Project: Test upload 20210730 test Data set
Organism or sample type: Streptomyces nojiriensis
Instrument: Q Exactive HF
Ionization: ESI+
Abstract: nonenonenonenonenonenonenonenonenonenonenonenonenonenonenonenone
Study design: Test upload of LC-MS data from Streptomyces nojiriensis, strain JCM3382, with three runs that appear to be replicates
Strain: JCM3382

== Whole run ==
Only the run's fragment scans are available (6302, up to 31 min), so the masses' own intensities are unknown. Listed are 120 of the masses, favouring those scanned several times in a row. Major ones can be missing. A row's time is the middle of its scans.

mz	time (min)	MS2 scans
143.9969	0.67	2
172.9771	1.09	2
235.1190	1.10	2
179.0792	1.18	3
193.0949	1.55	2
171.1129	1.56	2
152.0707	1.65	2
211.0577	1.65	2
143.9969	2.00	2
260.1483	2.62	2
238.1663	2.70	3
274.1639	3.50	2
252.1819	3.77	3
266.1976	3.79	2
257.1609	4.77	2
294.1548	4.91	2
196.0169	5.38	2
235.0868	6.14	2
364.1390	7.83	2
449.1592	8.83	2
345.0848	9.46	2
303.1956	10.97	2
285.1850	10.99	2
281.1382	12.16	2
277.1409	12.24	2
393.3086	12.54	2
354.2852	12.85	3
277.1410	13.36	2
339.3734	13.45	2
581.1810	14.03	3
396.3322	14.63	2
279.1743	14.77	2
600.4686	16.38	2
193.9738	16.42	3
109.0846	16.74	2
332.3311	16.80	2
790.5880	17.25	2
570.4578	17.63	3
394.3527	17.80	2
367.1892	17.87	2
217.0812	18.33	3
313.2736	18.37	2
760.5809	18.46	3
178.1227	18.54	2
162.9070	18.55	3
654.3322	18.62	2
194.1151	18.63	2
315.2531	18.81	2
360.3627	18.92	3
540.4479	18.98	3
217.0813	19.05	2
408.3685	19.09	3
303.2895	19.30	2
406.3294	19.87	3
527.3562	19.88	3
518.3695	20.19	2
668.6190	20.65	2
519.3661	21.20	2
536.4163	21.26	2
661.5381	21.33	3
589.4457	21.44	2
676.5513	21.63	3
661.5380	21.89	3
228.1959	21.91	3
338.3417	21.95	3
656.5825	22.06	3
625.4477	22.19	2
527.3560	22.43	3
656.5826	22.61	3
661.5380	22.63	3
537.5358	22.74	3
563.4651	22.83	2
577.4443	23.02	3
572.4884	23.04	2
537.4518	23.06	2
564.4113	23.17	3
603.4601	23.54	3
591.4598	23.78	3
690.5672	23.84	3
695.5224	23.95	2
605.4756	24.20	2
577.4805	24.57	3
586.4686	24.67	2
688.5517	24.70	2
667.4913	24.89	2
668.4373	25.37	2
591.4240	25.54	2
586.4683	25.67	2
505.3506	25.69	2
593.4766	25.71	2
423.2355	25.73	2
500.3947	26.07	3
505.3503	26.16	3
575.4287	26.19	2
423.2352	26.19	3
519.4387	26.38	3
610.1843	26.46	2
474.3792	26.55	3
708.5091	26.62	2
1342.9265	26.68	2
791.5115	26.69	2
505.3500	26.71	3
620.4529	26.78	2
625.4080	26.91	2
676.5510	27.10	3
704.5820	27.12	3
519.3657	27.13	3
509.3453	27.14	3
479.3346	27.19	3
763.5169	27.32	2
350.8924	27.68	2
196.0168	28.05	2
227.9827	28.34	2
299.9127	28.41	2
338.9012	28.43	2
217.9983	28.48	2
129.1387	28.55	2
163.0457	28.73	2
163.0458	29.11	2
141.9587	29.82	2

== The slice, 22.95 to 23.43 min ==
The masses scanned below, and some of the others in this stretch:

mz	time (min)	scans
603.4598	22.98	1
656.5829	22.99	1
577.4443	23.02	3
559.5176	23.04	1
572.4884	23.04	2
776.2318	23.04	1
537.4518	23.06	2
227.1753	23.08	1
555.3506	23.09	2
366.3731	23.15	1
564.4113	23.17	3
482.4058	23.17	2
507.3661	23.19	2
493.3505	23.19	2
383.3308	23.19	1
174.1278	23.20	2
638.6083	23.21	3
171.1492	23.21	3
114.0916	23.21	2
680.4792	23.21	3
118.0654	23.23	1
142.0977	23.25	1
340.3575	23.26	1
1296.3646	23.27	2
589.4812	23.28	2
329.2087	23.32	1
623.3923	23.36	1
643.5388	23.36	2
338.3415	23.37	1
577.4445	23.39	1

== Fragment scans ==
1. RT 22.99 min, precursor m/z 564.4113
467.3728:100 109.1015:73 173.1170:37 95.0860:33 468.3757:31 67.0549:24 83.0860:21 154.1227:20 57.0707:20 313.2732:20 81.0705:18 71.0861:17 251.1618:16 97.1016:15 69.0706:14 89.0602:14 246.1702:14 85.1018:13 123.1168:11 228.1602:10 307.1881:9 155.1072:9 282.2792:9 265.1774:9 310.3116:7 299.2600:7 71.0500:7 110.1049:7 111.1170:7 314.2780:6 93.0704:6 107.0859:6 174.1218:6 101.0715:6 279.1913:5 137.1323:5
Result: Fragments with one fitting formula: 155.1072 C9H15O2+, 154.1227 C9H16NO+, 137.1323 C10H17+, 123.1168 C9H15+, 111.1170 C8H15+, 109.1015 C8H13+, 107.0859 C8H11+, 101.0715 C4H9N2O+, 97.1016 C7H13+, 95.0860 C7H11+, 93.0704 C7H9+, 89.0602 C4H9O2+, 85.1018 C6H13+, 83.0860 C6H11+, 81.0705 C6H9+, 71.0861 C5H11+.

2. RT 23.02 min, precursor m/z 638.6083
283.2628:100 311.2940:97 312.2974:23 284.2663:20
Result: Best ion formula, uncertain: C40H80NO4+.

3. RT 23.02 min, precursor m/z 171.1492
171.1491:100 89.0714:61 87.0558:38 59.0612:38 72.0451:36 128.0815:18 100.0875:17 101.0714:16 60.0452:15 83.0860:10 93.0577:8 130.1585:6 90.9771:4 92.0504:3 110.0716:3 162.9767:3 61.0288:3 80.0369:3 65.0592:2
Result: Ion C9H19N2O+, likely [M+H]+ of C9H18N2O; structure open.
Fragment ions:
  59.0612 C2H7N2+
  60.0452 C2H6NO+
  72.0451 C3H6NO+
  83.0860 C6H11+
  87.0558 C3H7N2O+
  89.0714 C3H9N2O+
  92.0504 C6H6N+
  93.0577 C6H7N+•
  101.0714 C4H9N2O+
  171.1491 C9H19N2O+ precursor

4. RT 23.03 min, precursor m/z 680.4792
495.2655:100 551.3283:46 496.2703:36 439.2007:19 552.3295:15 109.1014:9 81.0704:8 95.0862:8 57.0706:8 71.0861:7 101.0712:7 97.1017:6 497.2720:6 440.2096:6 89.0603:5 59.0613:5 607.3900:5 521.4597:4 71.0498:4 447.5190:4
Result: [M+NH4]+ of C42H63O4P; a weak lead is Tris(2,4-di-tert-butylphenyl)phosphate, CC(C)(C)c1ccc(OP(=O)(Oc2ccc(C(C)(C)C)cc2C(C)(C)C)Oc2ccc(C(C)(C)C)cc2C(C)(C)C)c(C(C)(C)C)c1 or something close to it.
Fragment ions:
  57.0706 C4H9+
  71.0498 C4H7O+
  71.0861 C5H11+
  81.0704 C6H9+
  95.0862 C7H11+
  97.1017 C7H13+
  109.1014 C8H13+
  495.2655 C30H40O4P+
  551.3283 C34H48O4P+
Ranked candidates for C42H63O4P [M+NH4]+:
  Tris(2,4-di-tert-butylphenyl)phosphate, CC(C)(C)c1ccc(OP(=O)(Oc2ccc(C(C)(C)C)cc2C(C)(C)C)Oc2ccc(C(C)(C)C)cc2C(C)(C)C)c(C(C)(C)C)c1 0.10
  tris(3,5-ditert-butylphenyl) phosphate, CC(C)(C)c1cc(OP(=O)(Oc2cc(C(C)(C)C)cc(C(C)(C)C)c2)Oc2cc(C(C)(C)C)cc(C(C)(C)C)c2)cc(C(C)(C)C)c1 0.03
  none of these 0.87

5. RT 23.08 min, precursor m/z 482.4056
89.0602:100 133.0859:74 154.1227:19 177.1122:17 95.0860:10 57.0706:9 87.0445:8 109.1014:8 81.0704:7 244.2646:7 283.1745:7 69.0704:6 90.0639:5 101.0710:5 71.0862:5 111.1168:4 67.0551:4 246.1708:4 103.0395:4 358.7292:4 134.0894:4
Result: Ion C25H56NO7+, likely [M+NH4]+ of C25H52O7; structure open.
Fragment ions:
  57.0706 C4H9+
  67.0551 C5H7+
  69.0704 C5H9+
  71.0862 C5H11+
  81.0704 C6H9+
  87.0445 C4H7O2+
  95.0860 C7H11+
  103.0395 C4H7O3+
  109.1014 C8H13+
  111.1168 C8H15+
  154.1227 C9H16NO+
  244.2646 C15H34NO+
  246.1708 C12H24NO4+
Ranked candidates for C25H52O7 [M+NH4]+:
  CCCCCCCCCCCCCOCCOCCOCCOCCOCCOCCO 0.21
  CCCCCCCCCCCC(C)OCCOCCOCCOCCOCCOCCO (in silico) 0.12
  CC(C)CCCCCCCCCCOCCOCCOCCOCCOCCOCCO 0.03
  none of these 0.64

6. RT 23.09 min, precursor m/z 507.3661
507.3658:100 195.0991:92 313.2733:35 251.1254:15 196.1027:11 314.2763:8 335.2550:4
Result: Best ion formula, uncertain: C28H52NaO6+.
Fragment ions:
  195.0991 C9H16NaO3+
  251.1254 C12H20NaO4+
  507.3658 C28H52NaO6+ precursor

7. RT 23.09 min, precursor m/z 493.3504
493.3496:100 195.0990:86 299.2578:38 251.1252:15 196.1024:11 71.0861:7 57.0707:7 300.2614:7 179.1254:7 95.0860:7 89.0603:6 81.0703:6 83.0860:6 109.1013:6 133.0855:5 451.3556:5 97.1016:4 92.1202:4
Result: Best ion formula, uncertain: C27H50NaO6+.
Fragment ions:
  57.0707 C4H9+
  71.0861 C5H11+
  81.0703 C6H9+
  83.0860 C6H11+
  95.0860 C7H11+
  97.1016 C7H13+
  109.1013 C8H13+
  195.0990 C9H16NaO3+
  251.1252 C12H20NaO4+
  299.2578 C18H35O3+
  493.3496 C27H50NaO6+ precursor

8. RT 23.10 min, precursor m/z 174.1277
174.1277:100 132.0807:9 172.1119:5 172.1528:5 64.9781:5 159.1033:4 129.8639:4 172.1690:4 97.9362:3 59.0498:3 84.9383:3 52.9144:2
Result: Ion C12H16N+, likely [M+H]+ of C12H15N; structure open.

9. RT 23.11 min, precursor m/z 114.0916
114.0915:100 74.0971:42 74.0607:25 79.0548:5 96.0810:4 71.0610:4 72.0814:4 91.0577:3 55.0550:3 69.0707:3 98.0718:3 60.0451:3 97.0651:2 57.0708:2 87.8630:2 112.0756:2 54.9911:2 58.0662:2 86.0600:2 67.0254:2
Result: Best ion formula, uncertain: C6H12NO+.
Fragment ions:
  55.0550 C4H7+
  57.0708 C4H9+
  58.0662 C3H8N+
  60.0451 C2H6NO+
  69.0707 C5H9+
  72.0814 C4H10N+
  74.0607 C3H8NO+
  79.0548 C6H7+
  86.0600 C4H8NO+
  96.0810 C6H10N+
  97.0651 C6H9O+
  114.0915 C6H12NO+ precursor

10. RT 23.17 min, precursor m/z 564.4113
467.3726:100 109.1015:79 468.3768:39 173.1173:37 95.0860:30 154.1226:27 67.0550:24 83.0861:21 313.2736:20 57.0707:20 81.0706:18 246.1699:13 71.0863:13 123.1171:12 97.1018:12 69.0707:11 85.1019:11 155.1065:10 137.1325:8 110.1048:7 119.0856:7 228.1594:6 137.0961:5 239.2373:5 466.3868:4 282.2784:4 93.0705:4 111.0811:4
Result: Fragments with one fitting formula: 173.1173 C9H17O3+, 154.1226 C9H16NO+, 137.1325 C10H17+, 123.1171 C9H15+, 119.0856 C9H11+, 109.1015 C8H13+, 97.1018 C7H13+, 95.0860 C7H11+, 83.0861 C6H11+.

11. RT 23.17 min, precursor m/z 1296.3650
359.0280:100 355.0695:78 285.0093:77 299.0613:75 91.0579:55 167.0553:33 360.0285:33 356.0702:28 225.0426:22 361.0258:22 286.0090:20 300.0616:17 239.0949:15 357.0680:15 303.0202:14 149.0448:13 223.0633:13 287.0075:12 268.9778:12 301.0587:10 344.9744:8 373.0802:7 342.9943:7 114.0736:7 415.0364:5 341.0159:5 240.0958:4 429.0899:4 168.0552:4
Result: Reads as siloxane background ion.

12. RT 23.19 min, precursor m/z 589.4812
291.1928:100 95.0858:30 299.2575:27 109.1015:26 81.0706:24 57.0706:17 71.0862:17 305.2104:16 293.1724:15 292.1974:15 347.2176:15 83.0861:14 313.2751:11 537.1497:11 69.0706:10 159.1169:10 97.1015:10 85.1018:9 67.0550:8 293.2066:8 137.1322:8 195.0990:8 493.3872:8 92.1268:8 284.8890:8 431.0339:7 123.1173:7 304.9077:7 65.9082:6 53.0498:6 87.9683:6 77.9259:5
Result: Best ion formula, uncertain: C35H66NaO5+. The call may need more than this one scan.
Fragment ions:
  57.0706 C4H9+
  67.0550 C5H7+
  69.0706 C5H9+
  71.0862 C5H11+
  81.0706 C6H9+
  83.0861 C6H11+
  85.1018 C6H13+
  95.0858 C7H11+
  97.1015 C7H13+
  109.1015 C8H13+
  123.1173 C9H15+
  137.1322 C10H17+
  159.1169 C12H15+
  195.0990 C9H16NaO3+
  291.1928 C16H28NaO3+
  293.1724 C15H26NaO4+
  313.2751 C19H37O3+
  493.3872 C28H54NaO5+

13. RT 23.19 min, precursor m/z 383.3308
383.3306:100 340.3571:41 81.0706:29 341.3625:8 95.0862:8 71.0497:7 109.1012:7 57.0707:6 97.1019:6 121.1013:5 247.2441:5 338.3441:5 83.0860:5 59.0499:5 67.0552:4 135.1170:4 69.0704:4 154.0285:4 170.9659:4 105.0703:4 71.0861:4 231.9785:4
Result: Best ion formula, uncertain: C27H43O+. A better scan would help confirm this.
Fragment ions:
  57.0707 C4H9+
  59.0499 C3H7O+
  67.0552 C5H7+
  69.0704 C5H9+
  71.0497 C4H7O+
  71.0861 C5H11+
  81.0706 C6H9+
  83.0860 C6H11+
  95.0862 C7H11+
  97.1019 C7H13+
  105.0703 C8H9+
  109.1012 C8H13+
  121.1013 C9H13+
  135.1170 C10H15+
  383.3306 C27H43O+ precursor
Ranked candidates for C27H42O [M+H]+:
  3,5-cholestadien-7-one, CC(C)CCCC(C)C1CCC2C3C(=O)C=C4C=CCCC4(C)C3CCC12C 0.22
  none of these 0.78

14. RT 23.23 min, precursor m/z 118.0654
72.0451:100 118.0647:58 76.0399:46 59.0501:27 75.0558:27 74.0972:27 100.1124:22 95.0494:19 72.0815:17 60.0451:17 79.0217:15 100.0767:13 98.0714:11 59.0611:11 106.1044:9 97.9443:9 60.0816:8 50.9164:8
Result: Best ion formula, uncertain: C8H8N+. The call may need more than this one scan.

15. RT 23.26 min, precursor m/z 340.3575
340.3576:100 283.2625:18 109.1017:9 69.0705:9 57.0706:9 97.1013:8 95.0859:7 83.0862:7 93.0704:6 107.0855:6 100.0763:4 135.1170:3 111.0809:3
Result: Fragments with one fitting formula: 135.1170 C10H15+, 111.0809 C7H11O+, 109.1017 C8H13+, 107.0855 C8H11+, 100.0763 C5H10NO+, 97.1013 C7H13+, 95.0859 C7H11+, 93.0704 C7H9+, 69.0705 C5H9+.

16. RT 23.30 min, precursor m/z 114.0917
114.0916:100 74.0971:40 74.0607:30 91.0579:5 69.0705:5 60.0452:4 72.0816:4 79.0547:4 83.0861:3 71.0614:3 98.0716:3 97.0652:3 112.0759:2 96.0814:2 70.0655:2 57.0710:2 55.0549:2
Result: Best ion formula, uncertain: C6H12NO+.
Fragment ions:
  55.0549 C4H7+
  57.0710 C4H9+
  60.0452 C2H6NO+
  69.0705 C5H9+
  70.0655 C4H8N+
  72.0816 C4H10N+
  74.0607 C3H8NO+
  79.0547 C6H7+
  96.0814 C6H10N+
  97.0652 C6H9O+
  114.0916 C6H12NO+ precursor

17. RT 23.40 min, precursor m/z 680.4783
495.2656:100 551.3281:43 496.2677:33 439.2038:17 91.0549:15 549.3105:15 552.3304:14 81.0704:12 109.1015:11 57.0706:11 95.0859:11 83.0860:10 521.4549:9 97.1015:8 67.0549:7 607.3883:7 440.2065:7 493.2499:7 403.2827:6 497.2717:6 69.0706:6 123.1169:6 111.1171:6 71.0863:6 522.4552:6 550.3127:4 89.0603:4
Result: [M+NH4]+ of C42H63O4P; a weak lead is Tris(2,4-di-tert-butylphenyl)phosphate, CC(C)(C)c1ccc(OP(=O)(Oc2ccc(C(C)(C)C)cc2C(C)(C)C)Oc2ccc(C(C)(C)C)cc2C(C)(C)C)c(C(C)(C)C)c1 or something close to it.
Fragment ions:
  57.0706 C4H9+
  67.0549 C5H7+
  69.0706 C5H9+
  71.0863 C5H11+
  81.0704 C6H9+
  83.0860 C6H11+
  91.0549 C7H7+
  95.0859 C7H11+
  97.1015 C7H13+
  109.1015 C8H13+
  111.1171 C8H15+
  123.1169 C9H15+
  439.2038 C26H32O4P+
  495.2656 C30H40O4P+
  551.3281 C34H48O4P+
Ranked candidates for C42H63O4P [M+NH4]+:
  Tris(2,4-di-tert-butylphenyl)phosphate, CC(C)(C)c1ccc(OP(=O)(Oc2ccc(C(C)(C)C)cc2C(C)(C)C)Oc2ccc(C(C)(C)C)cc2C(C)(C)C)c(C(C)(C)C)c1 0.10
  tris(3,5-ditert-butylphenyl) phosphate, CC(C)(C)c1cc(OP(=O)(Oc2cc(C(C)(C)C)cc(C(C)(C)C)c2)Oc2cc(C(C)(C)C)cc(C(C)(C)C)c2)cc(C(C)(C)C)c1 0.03
  none of these 0.87

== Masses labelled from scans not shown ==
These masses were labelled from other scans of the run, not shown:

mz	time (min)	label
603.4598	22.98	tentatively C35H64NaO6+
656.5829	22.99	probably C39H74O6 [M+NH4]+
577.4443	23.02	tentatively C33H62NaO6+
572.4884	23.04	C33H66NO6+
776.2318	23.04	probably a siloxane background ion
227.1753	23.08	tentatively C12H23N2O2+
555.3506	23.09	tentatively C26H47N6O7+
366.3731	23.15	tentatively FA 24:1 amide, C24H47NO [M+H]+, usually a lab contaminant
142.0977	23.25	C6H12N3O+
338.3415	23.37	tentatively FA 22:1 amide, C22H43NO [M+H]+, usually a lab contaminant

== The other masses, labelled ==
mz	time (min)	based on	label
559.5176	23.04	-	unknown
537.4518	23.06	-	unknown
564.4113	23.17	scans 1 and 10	unknown
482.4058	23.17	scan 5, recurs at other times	probably C25H52O7 [M+NH4]+ (perhaps background, or a peak's tail)
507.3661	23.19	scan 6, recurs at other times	tentatively C28H52NaO6+ (perhaps background, or a peak's tail)
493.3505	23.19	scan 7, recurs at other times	tentatively C27H50NaO6+ (perhaps background, or a peak's tail)
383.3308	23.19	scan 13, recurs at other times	tentatively C27H43O+ (perhaps background, or a peak's tail)
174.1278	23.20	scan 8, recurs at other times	probably C12H15N [M+H]+ (perhaps background, or a peak's tail)
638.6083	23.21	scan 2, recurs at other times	tentatively C40H80NO4+ (perhaps background, or a peak's tail)
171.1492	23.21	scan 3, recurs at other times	probably C9H18N2O [M+H]+ (perhaps background, or a peak's tail)
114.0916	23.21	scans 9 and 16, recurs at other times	tentatively C6H12NO+ (perhaps background, or a peak's tail)
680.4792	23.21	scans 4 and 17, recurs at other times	tentatively Tris(2,4-di-tert-butylphenyl)phosphate or an isomer, C42H63O4P [M+NH4]+, usually a lab contaminant (perhaps background, or a peak's tail)
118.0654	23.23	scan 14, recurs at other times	tentatively C8H8N+ (perhaps background, or a peak's tail)
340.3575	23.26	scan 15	unknown
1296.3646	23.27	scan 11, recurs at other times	probably a siloxane background ion (perhaps background, or a peak's tail)
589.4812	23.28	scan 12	tentatively C35H66NaO5+
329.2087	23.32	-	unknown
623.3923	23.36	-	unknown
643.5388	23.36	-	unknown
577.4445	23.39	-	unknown